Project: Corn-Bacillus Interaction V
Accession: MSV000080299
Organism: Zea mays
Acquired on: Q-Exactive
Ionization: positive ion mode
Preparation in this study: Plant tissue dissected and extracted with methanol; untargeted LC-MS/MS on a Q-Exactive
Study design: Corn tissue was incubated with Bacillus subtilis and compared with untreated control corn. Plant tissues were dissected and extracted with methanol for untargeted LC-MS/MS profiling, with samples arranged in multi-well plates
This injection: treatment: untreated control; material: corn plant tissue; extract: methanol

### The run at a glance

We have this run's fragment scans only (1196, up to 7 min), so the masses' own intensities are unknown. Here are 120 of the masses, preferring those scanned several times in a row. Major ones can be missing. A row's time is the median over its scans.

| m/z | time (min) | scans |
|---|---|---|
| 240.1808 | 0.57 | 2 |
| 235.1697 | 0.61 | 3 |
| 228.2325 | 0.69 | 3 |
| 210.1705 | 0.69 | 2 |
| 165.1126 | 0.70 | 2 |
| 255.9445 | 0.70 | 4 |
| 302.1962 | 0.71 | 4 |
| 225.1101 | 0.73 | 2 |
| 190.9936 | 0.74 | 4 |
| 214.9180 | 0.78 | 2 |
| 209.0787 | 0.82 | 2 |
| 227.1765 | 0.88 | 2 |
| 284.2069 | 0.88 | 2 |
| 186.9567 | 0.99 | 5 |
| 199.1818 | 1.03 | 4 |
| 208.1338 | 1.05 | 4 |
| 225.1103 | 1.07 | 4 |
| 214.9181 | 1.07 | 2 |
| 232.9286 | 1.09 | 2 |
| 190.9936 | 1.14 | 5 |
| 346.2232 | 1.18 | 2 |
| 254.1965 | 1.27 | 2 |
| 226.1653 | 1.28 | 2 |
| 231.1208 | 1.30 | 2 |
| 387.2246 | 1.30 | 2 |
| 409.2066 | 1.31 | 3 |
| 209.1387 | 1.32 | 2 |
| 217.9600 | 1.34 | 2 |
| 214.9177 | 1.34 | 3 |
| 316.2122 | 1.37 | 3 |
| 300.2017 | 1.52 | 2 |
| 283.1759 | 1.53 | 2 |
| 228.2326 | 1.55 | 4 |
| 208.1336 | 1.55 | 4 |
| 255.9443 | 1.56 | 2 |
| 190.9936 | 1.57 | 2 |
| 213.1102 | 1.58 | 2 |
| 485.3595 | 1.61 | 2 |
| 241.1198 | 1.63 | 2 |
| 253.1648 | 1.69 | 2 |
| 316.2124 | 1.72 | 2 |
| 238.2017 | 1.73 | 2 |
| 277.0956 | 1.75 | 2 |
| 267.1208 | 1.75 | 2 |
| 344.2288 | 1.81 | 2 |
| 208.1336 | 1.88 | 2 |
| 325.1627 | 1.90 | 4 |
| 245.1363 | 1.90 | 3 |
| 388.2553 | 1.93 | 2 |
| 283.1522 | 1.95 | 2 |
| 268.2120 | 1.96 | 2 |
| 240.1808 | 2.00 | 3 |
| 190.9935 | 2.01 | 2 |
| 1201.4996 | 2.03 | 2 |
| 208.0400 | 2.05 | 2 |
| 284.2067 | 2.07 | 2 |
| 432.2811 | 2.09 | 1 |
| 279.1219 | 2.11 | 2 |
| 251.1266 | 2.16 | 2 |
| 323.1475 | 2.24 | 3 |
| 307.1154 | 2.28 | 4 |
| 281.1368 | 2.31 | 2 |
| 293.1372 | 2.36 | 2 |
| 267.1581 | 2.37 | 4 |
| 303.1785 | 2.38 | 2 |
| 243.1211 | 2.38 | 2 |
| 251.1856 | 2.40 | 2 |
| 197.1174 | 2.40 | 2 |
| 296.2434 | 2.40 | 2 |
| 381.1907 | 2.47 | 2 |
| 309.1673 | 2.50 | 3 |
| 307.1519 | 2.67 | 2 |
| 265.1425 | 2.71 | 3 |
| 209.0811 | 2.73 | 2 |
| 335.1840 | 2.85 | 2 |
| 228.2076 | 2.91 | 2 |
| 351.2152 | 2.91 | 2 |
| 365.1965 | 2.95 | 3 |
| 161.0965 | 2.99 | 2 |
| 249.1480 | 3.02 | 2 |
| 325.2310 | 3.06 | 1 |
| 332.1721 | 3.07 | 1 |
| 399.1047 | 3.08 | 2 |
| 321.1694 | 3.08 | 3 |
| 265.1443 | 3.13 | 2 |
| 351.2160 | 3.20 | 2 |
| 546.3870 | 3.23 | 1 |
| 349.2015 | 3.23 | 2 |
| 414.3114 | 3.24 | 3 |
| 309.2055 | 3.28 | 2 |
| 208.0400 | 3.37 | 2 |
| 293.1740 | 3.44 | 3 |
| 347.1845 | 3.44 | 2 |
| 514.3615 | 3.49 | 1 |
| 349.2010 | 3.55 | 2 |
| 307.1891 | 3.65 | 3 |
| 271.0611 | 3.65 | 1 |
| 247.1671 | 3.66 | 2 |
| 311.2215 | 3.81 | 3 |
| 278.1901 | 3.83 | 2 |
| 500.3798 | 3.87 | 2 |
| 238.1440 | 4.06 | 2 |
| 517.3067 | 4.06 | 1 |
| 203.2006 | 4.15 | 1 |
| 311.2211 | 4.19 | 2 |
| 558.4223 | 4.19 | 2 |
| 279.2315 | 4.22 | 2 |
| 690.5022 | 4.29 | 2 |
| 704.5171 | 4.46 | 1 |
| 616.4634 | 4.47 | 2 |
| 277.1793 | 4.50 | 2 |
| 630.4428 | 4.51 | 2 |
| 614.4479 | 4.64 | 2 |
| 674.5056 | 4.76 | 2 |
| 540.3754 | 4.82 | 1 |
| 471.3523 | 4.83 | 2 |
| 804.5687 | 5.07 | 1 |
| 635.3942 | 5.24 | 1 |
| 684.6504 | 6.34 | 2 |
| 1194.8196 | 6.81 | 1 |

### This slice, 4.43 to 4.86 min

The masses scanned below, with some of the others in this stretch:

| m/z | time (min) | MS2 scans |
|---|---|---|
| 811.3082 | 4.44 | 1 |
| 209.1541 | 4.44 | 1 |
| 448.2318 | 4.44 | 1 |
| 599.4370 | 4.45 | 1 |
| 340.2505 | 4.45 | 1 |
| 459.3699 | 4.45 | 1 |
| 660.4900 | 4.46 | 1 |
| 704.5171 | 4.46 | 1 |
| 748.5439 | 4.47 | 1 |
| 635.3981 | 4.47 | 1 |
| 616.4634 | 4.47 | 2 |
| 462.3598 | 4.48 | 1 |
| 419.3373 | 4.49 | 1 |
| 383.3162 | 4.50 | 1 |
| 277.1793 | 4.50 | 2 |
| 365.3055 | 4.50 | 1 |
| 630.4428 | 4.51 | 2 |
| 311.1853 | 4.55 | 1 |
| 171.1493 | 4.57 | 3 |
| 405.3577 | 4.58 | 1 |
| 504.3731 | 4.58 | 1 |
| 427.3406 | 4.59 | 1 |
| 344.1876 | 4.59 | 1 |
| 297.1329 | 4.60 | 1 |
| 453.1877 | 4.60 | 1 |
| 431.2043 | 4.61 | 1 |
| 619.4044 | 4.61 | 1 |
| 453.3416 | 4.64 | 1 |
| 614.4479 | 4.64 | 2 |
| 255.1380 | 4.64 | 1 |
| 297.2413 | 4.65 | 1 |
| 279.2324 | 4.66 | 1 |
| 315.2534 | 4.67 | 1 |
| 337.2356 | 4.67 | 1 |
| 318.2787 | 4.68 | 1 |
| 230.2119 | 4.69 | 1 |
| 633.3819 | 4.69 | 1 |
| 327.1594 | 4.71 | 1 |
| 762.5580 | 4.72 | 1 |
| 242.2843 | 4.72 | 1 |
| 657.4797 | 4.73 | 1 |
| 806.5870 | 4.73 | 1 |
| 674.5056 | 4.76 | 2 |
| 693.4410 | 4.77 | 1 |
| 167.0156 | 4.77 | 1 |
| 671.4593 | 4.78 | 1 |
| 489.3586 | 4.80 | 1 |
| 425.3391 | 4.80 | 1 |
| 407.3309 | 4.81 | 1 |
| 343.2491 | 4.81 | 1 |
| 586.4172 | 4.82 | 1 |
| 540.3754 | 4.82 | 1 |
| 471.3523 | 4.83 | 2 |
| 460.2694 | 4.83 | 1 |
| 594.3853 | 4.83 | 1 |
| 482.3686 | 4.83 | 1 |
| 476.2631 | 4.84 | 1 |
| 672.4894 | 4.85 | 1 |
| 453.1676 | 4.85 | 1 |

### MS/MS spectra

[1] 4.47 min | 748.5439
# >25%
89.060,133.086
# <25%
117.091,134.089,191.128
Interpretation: Best ion formula, uncertain: C36H78NO14+. Class: Organooxygen compounds.
Fragment ions:
  89.060: C4H9O2+
  117.091: C6H13O2+
  133.086: C6H13O3+
  191.128: C9H19O4+

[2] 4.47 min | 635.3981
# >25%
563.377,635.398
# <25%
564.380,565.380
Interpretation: Likely formula C30H60O12 ([M+Na]+, ion C30H60NaO12+). Another ion of the same compound would help confirm this.

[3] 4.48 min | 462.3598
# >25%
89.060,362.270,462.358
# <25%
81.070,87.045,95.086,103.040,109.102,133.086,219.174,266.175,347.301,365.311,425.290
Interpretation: Best ion formula, uncertain: C28H48NO4+. This scan alone may not settle the call.
Candidates for C28H47NO4 [M+H]+, with the chance of each:
  CC(C)(C)c1cc(CCC(=O)OCCN2C(C)(C)CC(O)CC2(C)C)cc(C(C)(C)C)c1O (in silico) (6%)
  CCCCc1cc(CCC(=O)OCCN2C(C)(C)CC(O)CC2(C)C)cc(CCCC)c1O (6%)
  CC(C)(C)c1cc(CCC(=O)OC2CC(C)(C)N(CCO)C(C)(C)C2)cc(C(C)(C)C)c1O (3%)
  something else (85%)
Fragment ions:
  81.070: C6H9+
  87.045: C4H7O2+
  95.086: C7H11+
  219.174: C15H23O+
  266.175: C15H24NO3+
  362.270: C22H36NO3+
  462.358: precursor

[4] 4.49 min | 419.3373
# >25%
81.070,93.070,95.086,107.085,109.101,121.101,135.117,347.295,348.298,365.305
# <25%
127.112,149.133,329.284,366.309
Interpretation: Losses from the precursor: 3 H2O to 365.305. Formula candidates: C23H47O6+ 0.73. Top candidate: [M+H]+ of C23H46O6. Assuming C23H47O6+: peaks explained: 365.305 C23H41O3+, 347.295 C23H39O2+, 329.284 C23H37O+, 149.133 C11H17+, 135.117 C10H15+, 127.112 C8H15O+, 121.101 C9H13+, 109.101 C8H13+, 107.085 C8H11+, 95.086 C7H11+, 93.070 C7H9+, 81.070 C6H9+.

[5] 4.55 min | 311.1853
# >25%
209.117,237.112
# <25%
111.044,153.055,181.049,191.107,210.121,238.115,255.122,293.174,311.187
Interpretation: Likely formula C17H26O5 ([M+H]+, ion C17H27O5+).
Fragment ions:
  111.044: C6H7O2+
  153.055: C8H9O3+
  181.049: C9H9O4+
  191.107: C12H15O2+
  209.117: C12H17O3+
  237.112: C13H17O4+ (C4H10O lost)
  255.122: C13H19O5+ (C4H8 lost)
  293.174: C17H25O4+ (H2O lost)
  311.187: precursor

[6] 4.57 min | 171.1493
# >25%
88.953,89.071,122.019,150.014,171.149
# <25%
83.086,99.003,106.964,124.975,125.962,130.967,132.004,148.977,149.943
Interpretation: Best ion formula, uncertain: C9H19N2O+. This spectrum alone may not be enough to confirm it.

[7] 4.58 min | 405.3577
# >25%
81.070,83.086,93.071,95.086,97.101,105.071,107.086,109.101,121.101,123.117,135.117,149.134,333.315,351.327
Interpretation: Formula candidates: C23H49O5+ 0.60. Top candidate: [M+H]+ of C23H48O5. Assuming C23H49O5+: peaks explained: 351.327 C23H43O2+, 333.315 C23H41O+, 135.117 C10H15+, 123.117 C9H15+, 121.101 C9H13+, 109.101 C8H13+, 107.086 C8H11+, 97.101 C7H13+, 95.086 C7H11+, 93.071 C7H9+, 83.086 C6H11+, 81.070 C6H9+.

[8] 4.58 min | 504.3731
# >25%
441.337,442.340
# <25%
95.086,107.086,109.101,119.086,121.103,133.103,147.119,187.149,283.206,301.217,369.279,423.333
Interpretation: Likely formula C30H46O5 ([M+NH4]+, ion C30H50NO5+).
Fragment ions:
  95.086: C7H11+
  107.086: C8H11+
  109.101: C8H13+
  119.086: C9H11+
  187.149: C14H19+
  283.206: C20H27O+
  301.217: C20H29O2+
  369.279: C25H37O2+
  423.333: C25H45NO4+•
  441.337: C29H45O3+ (CH5NO2 lost)

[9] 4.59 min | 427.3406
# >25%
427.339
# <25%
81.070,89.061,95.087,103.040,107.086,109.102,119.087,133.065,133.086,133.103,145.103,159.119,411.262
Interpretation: By mass alone: 107.086 C8H11+, 89.061 C4H9O2+, 81.070 C6H9+. Commonly read as 89.061 (polyethylene glycol unit), though other structures fit.

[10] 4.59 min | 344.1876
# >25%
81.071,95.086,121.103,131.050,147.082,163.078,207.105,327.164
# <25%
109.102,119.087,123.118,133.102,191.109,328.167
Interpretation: By mass alone: 95.086 C7H11+, 81.071 C6H9+.

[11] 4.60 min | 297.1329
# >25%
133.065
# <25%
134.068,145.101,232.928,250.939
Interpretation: Likely formula C15H20O6 ([M+H]+, ion C15H21O6+).
Fragment ions:
  133.065: C9H9O+
  145.101: C11H13+

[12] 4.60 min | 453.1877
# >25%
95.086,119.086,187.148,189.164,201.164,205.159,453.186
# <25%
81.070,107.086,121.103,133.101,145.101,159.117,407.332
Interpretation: Best ion formula, uncertain: C24H30NaO7+. Another ion of the same compound would help confirm this.
Fragment ions:
  81.070: C6H9+
  95.086: C7H11+
  107.086: C8H11+
  119.086: C9H11+
  133.101: C10H13+
  145.101: C11H13+
  159.117: C12H15+
  187.148: C14H19+
  189.164: C14H21+
  201.164: C15H21+
  205.159: C14H21O+
  453.186: precursor

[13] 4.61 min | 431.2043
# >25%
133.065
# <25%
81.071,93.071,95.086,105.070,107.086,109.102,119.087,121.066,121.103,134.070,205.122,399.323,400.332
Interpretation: By mass alone: 107.086 C8H11+, 105.070 C8H9+, 95.086 C7H11+.

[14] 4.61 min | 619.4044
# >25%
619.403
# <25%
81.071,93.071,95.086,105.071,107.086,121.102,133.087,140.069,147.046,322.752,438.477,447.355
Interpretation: Likely formula C30H60O11 ([M+Na]+, ion C30H60NaO11+). Class: Organooxygen compounds. Another ion of the same compound would help confirm this.
Fragment ions:
  81.071: C6H9+
  93.071: C7H9+
  95.086: C7H11+
  105.071: C8H9+
  107.086: C8H11+
  121.102: C9H13+
  133.087: C6H13O3+
  619.403: precursor

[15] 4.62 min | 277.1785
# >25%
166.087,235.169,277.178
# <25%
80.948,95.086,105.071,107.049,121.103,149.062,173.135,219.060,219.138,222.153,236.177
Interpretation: Best ion formula, uncertain: C17H25O3+. This scan alone may not settle the call.

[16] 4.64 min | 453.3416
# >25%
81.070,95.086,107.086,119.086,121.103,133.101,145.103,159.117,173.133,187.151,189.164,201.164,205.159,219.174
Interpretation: By mass alone: 173.133 C13H17+, 159.117 C12H15+, 133.101 C10H13+, 119.086 C9H11+, 107.086 C8H11+, 95.086 C7H11+, 81.070 C6H9+. Formula candidates: C27H49O3S+ 0.17.

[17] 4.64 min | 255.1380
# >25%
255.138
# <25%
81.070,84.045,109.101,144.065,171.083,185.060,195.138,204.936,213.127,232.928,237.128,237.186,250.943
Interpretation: Likely formula C17H18O2 ([M+H]+, ion C17H19O2+).

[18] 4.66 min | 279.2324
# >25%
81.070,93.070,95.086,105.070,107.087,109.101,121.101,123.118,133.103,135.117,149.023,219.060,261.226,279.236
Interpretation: Formula candidates: C18H31O2+ 0.76. Assuming C18H31O2+: fragment formulas: 135.117 C10H15+, 121.101 C9H13+, 109.101 C8H13+, 105.070 C8H9+, 95.086 C7H11+, 93.070 C7H9+, 81.070 C6H9+.

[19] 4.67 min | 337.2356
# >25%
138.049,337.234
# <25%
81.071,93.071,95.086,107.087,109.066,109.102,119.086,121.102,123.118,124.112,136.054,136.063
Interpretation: Best ion formula, uncertain: C18H34NaO4+.

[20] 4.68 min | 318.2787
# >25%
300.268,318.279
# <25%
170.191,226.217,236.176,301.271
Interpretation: Ion formula C21H36NO+; adduct and structure open. Class: Organonitrogen compounds.
Fragment ions:
  170.191: C11H24N+
  226.217: C14H28NO+ (C7H8 lost)
  300.268: C21H34N+ (H2O lost)
  318.279: precursor

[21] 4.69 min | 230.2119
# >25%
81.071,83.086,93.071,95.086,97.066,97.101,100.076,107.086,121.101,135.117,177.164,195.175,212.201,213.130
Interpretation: Best ion formula, uncertain: C13H28NO2+. This spectrum alone may not be enough to confirm it.
Fragment ions:
  81.071: C6H9+
  83.086: C6H11+
  93.071: C7H9+
  95.086: C7H11+
  97.066: C6H9O+
  97.101: C7H13+
  107.086: C8H11+
  121.101: C9H13+
  135.117: C10H15+
  177.164: C13H21+ (2 H2O + NH3 lost)
  195.175: C13H23O+ (H2O + NH3 lost)
  212.201: C13H26NO+ (H2O lost)

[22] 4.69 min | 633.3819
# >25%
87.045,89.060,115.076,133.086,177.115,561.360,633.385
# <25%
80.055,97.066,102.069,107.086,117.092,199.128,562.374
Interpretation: Best ion formula, uncertain: C30H58NaO12+. Another ion of the same compound would help confirm this.
Fragment ions:
  87.045: C4H7O2+
  89.060: C4H9O2+
  97.066: C6H9O+
  107.086: C8H11+
  115.076: C6H11O2+
  133.086: C6H13O3+
  633.385: precursor

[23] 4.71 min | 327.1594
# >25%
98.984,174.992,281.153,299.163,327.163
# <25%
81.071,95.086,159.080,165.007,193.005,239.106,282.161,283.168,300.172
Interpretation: Best ion formula, uncertain: C20H23O4+.

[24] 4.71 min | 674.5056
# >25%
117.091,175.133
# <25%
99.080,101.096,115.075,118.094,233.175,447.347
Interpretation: [M+NH4]+ of C33H68O12, probably PPG (11), CC(O)COC(C)COC(C)COC(C)COC(C)COC(C)COC(C)COC(C)COC(C)COC(C)COC(C)CO. Class: Organooxygen compounds.
Candidates for C33H68O12 [M+NH4]+, with the chance of each:
  PPG (11), CC(O)COC(C)COC(C)COC(C)COC(C)COC(C)COC(C)COC(C)COC(C)COC(C)COC(C)CO (71%)
  something else (29%)
Fragment ions:
  99.080: C6H11O+
  101.096: C6H13O+
  115.075: C6H11O2+
  117.091: C6H13O2+
  175.133: C9H19O3+
  233.175: C12H25O4+

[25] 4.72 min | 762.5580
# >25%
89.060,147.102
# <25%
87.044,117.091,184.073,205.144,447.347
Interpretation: By mass alone: 89.060 C4H9O2+, 87.044 C4H7O2+. Commonly read as 89.060 (polyethylene glycol unit), though other structures fit.

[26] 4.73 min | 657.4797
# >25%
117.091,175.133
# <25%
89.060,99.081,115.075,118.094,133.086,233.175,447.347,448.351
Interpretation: Appears at about the same time as scan 24, and the two masses fit one molecule, C33H68O12, as [M+NH4]+ there and [M+H]+ here. [M+H]+ of C33H68O12, probably PPG (11), CC(O)COC(C)COC(C)COC(C)COC(C)COC(C)COC(C)COC(C)COC(C)COC(C)COC(C)CO. Class: Organooxygen compounds.
Candidates for C33H68O12 [M+H]+, with the chance of each:
  PPG (11), CC(O)COC(C)COC(C)COC(C)COC(C)COC(C)COC(C)COC(C)COC(C)COC(C)COC(C)CO (88%)
  something else (12%)
Fragment ions:
  89.060: C4H9O2+ (*COC(C)CO)
  99.081: C6H11O+
  115.075: C6H11O2+
  117.091: C6H13O2+
  133.086: C6H13O3+
  175.133: C9H19O3+
  233.175: C12H25O4+

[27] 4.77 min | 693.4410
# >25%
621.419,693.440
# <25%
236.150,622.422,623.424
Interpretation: Likely formula C33H66O13 ([M+Na]+, ion C33H66NaO13+). Another ion of the same compound would help confirm this.

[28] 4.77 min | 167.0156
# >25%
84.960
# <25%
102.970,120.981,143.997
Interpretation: Reads as inorganic or metal-containing ion.

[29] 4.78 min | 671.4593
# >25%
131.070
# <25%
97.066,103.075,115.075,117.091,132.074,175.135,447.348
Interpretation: Appears at about the same time as scan 27, and the two masses fit one molecule, C33H66O13, as [M+Na]+ there and [M+H]+ here. The ion is then C33H67O13+.
Fragment ions:
  103.075: C5H11O2+
  115.075: C6H11O2+
  117.091: C6H13O2+
  131.070: C6H11O3+

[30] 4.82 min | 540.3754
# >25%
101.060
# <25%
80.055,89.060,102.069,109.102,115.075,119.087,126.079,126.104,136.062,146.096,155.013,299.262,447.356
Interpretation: Best ion formula, uncertain: C26H54NO10+.
Fragment ions:
  89.060: C4H9O2+
  101.060: C5H9O2+
  115.075: C6H11O2+

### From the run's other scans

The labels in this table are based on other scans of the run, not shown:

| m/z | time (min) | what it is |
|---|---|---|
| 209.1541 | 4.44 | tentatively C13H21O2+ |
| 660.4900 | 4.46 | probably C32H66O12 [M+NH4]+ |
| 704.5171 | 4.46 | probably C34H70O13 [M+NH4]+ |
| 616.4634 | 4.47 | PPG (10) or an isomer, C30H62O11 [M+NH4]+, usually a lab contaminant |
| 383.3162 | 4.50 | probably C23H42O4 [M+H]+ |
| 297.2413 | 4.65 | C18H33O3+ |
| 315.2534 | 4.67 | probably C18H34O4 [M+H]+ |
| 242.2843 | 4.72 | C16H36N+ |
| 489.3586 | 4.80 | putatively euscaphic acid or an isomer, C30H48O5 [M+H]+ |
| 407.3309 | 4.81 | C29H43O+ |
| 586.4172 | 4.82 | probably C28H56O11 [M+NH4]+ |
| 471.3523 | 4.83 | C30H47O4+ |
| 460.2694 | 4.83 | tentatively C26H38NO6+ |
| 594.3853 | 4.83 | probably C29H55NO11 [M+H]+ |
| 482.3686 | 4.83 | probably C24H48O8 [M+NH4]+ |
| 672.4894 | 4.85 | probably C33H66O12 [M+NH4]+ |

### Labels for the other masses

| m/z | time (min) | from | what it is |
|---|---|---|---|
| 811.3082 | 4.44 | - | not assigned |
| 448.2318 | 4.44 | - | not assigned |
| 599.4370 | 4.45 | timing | probably [M+H]+ of the molecule that gives 616.4634 (PPG (10) or an isomer), usually a lab contaminant |
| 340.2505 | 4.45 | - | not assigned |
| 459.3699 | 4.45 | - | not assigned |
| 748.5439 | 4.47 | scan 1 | tentatively C36H78NO14+ |
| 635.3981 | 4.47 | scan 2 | probably C30H60O12 [M+Na]+ |
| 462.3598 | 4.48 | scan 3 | tentatively C28H48NO4+ |
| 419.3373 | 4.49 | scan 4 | not assigned |
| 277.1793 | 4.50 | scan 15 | tentatively C17H25O3+ |
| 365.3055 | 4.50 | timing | probably [M+H-H2O]+ of the molecule that gives 383.3162 (C23H42O4) |
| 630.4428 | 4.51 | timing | probably [M+NH4]+ of the molecule that gives 635.3981 (C30H60O12) |
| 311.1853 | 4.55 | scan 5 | probably C17H26O5 [M+H]+ |
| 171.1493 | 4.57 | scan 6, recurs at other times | tentatively C9H19N2O+ (perhaps background, or a peak's tail) |
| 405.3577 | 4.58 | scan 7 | not assigned |
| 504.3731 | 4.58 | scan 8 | probably C30H46O5 [M+NH4]+ |
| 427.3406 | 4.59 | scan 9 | not assigned |
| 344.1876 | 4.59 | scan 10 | not assigned |
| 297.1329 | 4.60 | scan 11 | probably C15H20O6 [M+H]+ |
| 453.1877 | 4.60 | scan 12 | tentatively C24H30NaO7+ |
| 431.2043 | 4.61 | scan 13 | not assigned |
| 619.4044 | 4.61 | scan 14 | probably C30H60O11 [M+Na]+ |
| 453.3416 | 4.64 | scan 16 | not assigned |
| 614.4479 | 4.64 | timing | probably [M+NH4]+ of the molecule that gives 619.4044 (C30H60O11) |
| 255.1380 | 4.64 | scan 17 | probably C17H18O2 [M+H]+ |
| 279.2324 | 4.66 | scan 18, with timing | probably [M+H-2H2O]+ of the molecule that gives 315.2534 (C18H34O4) |
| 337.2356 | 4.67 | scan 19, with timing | probably [M+Na]+ of the molecule that gives 315.2534 (C18H34O4) |
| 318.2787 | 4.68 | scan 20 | C21H36NO+ |
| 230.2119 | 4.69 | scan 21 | tentatively C13H28NO2+ |
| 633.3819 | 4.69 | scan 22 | tentatively C30H58NaO12+ |
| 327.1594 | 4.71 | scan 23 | tentatively C20H23O4+ |
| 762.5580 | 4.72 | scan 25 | not assigned |
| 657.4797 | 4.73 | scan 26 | likely PPG (11), C33H68O12 [M+H]+, usually a lab contaminant |
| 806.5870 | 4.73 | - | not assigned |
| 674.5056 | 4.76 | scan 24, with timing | probably [M+NH4]+ of the molecule that gives 657.4797 (likely PPG (11)), usually a lab contaminant |
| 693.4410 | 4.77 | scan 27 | probably C33H66O13 [M+Na]+ |
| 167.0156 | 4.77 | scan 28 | probably an inorganic or metal-containing ion |
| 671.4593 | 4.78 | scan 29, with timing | probably [M+H]+ of the molecule that gives 693.4410 (C33H66O13) |
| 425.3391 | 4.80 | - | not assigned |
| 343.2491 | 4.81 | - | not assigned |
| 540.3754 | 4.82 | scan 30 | tentatively C26H54NO10+ |
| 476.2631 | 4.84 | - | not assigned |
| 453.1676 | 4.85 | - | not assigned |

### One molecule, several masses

- At 4.47 min, 2 masses probably come from one molecule, C30H60O12: 635.3981 [M+Na]+ and 630.4428 [M+NH4]+.
- At 4.47 min, 2 masses probably come from one molecule, PPG (10) or an isomer (C30H62O11), usually a lab contaminant: 616.4634 [M+NH4]+ and 599.4370 [M+H]+.
- At 4.50 min, 2 masses probably come from one molecule, C23H42O4: 383.3162 [M+H]+ and 365.3055 [M+H-H2O]+.
- At 4.61 min, 2 masses probably come from one molecule, C30H60O11: 619.4044 [M+Na]+ and 614.4479 [M+NH4]+.
- At 4.67 min, 3 masses probably come from one molecule, C18H34O4: 315.2534 [M+H]+, 337.2356 [M+Na]+ and 279.2324 [M+H-2H2O]+.
- At 4.73 min, 2 masses probably come from one molecule, likely PPG (11) (C33H68O12), usually a lab contaminant: 657.4797 [M+H]+ and 674.5056 [M+NH4]+.
- At 4.77 min, 2 masses probably come from one molecule, C33H66O13: 693.4410 [M+Na]+ and 671.4593 [M+H]+.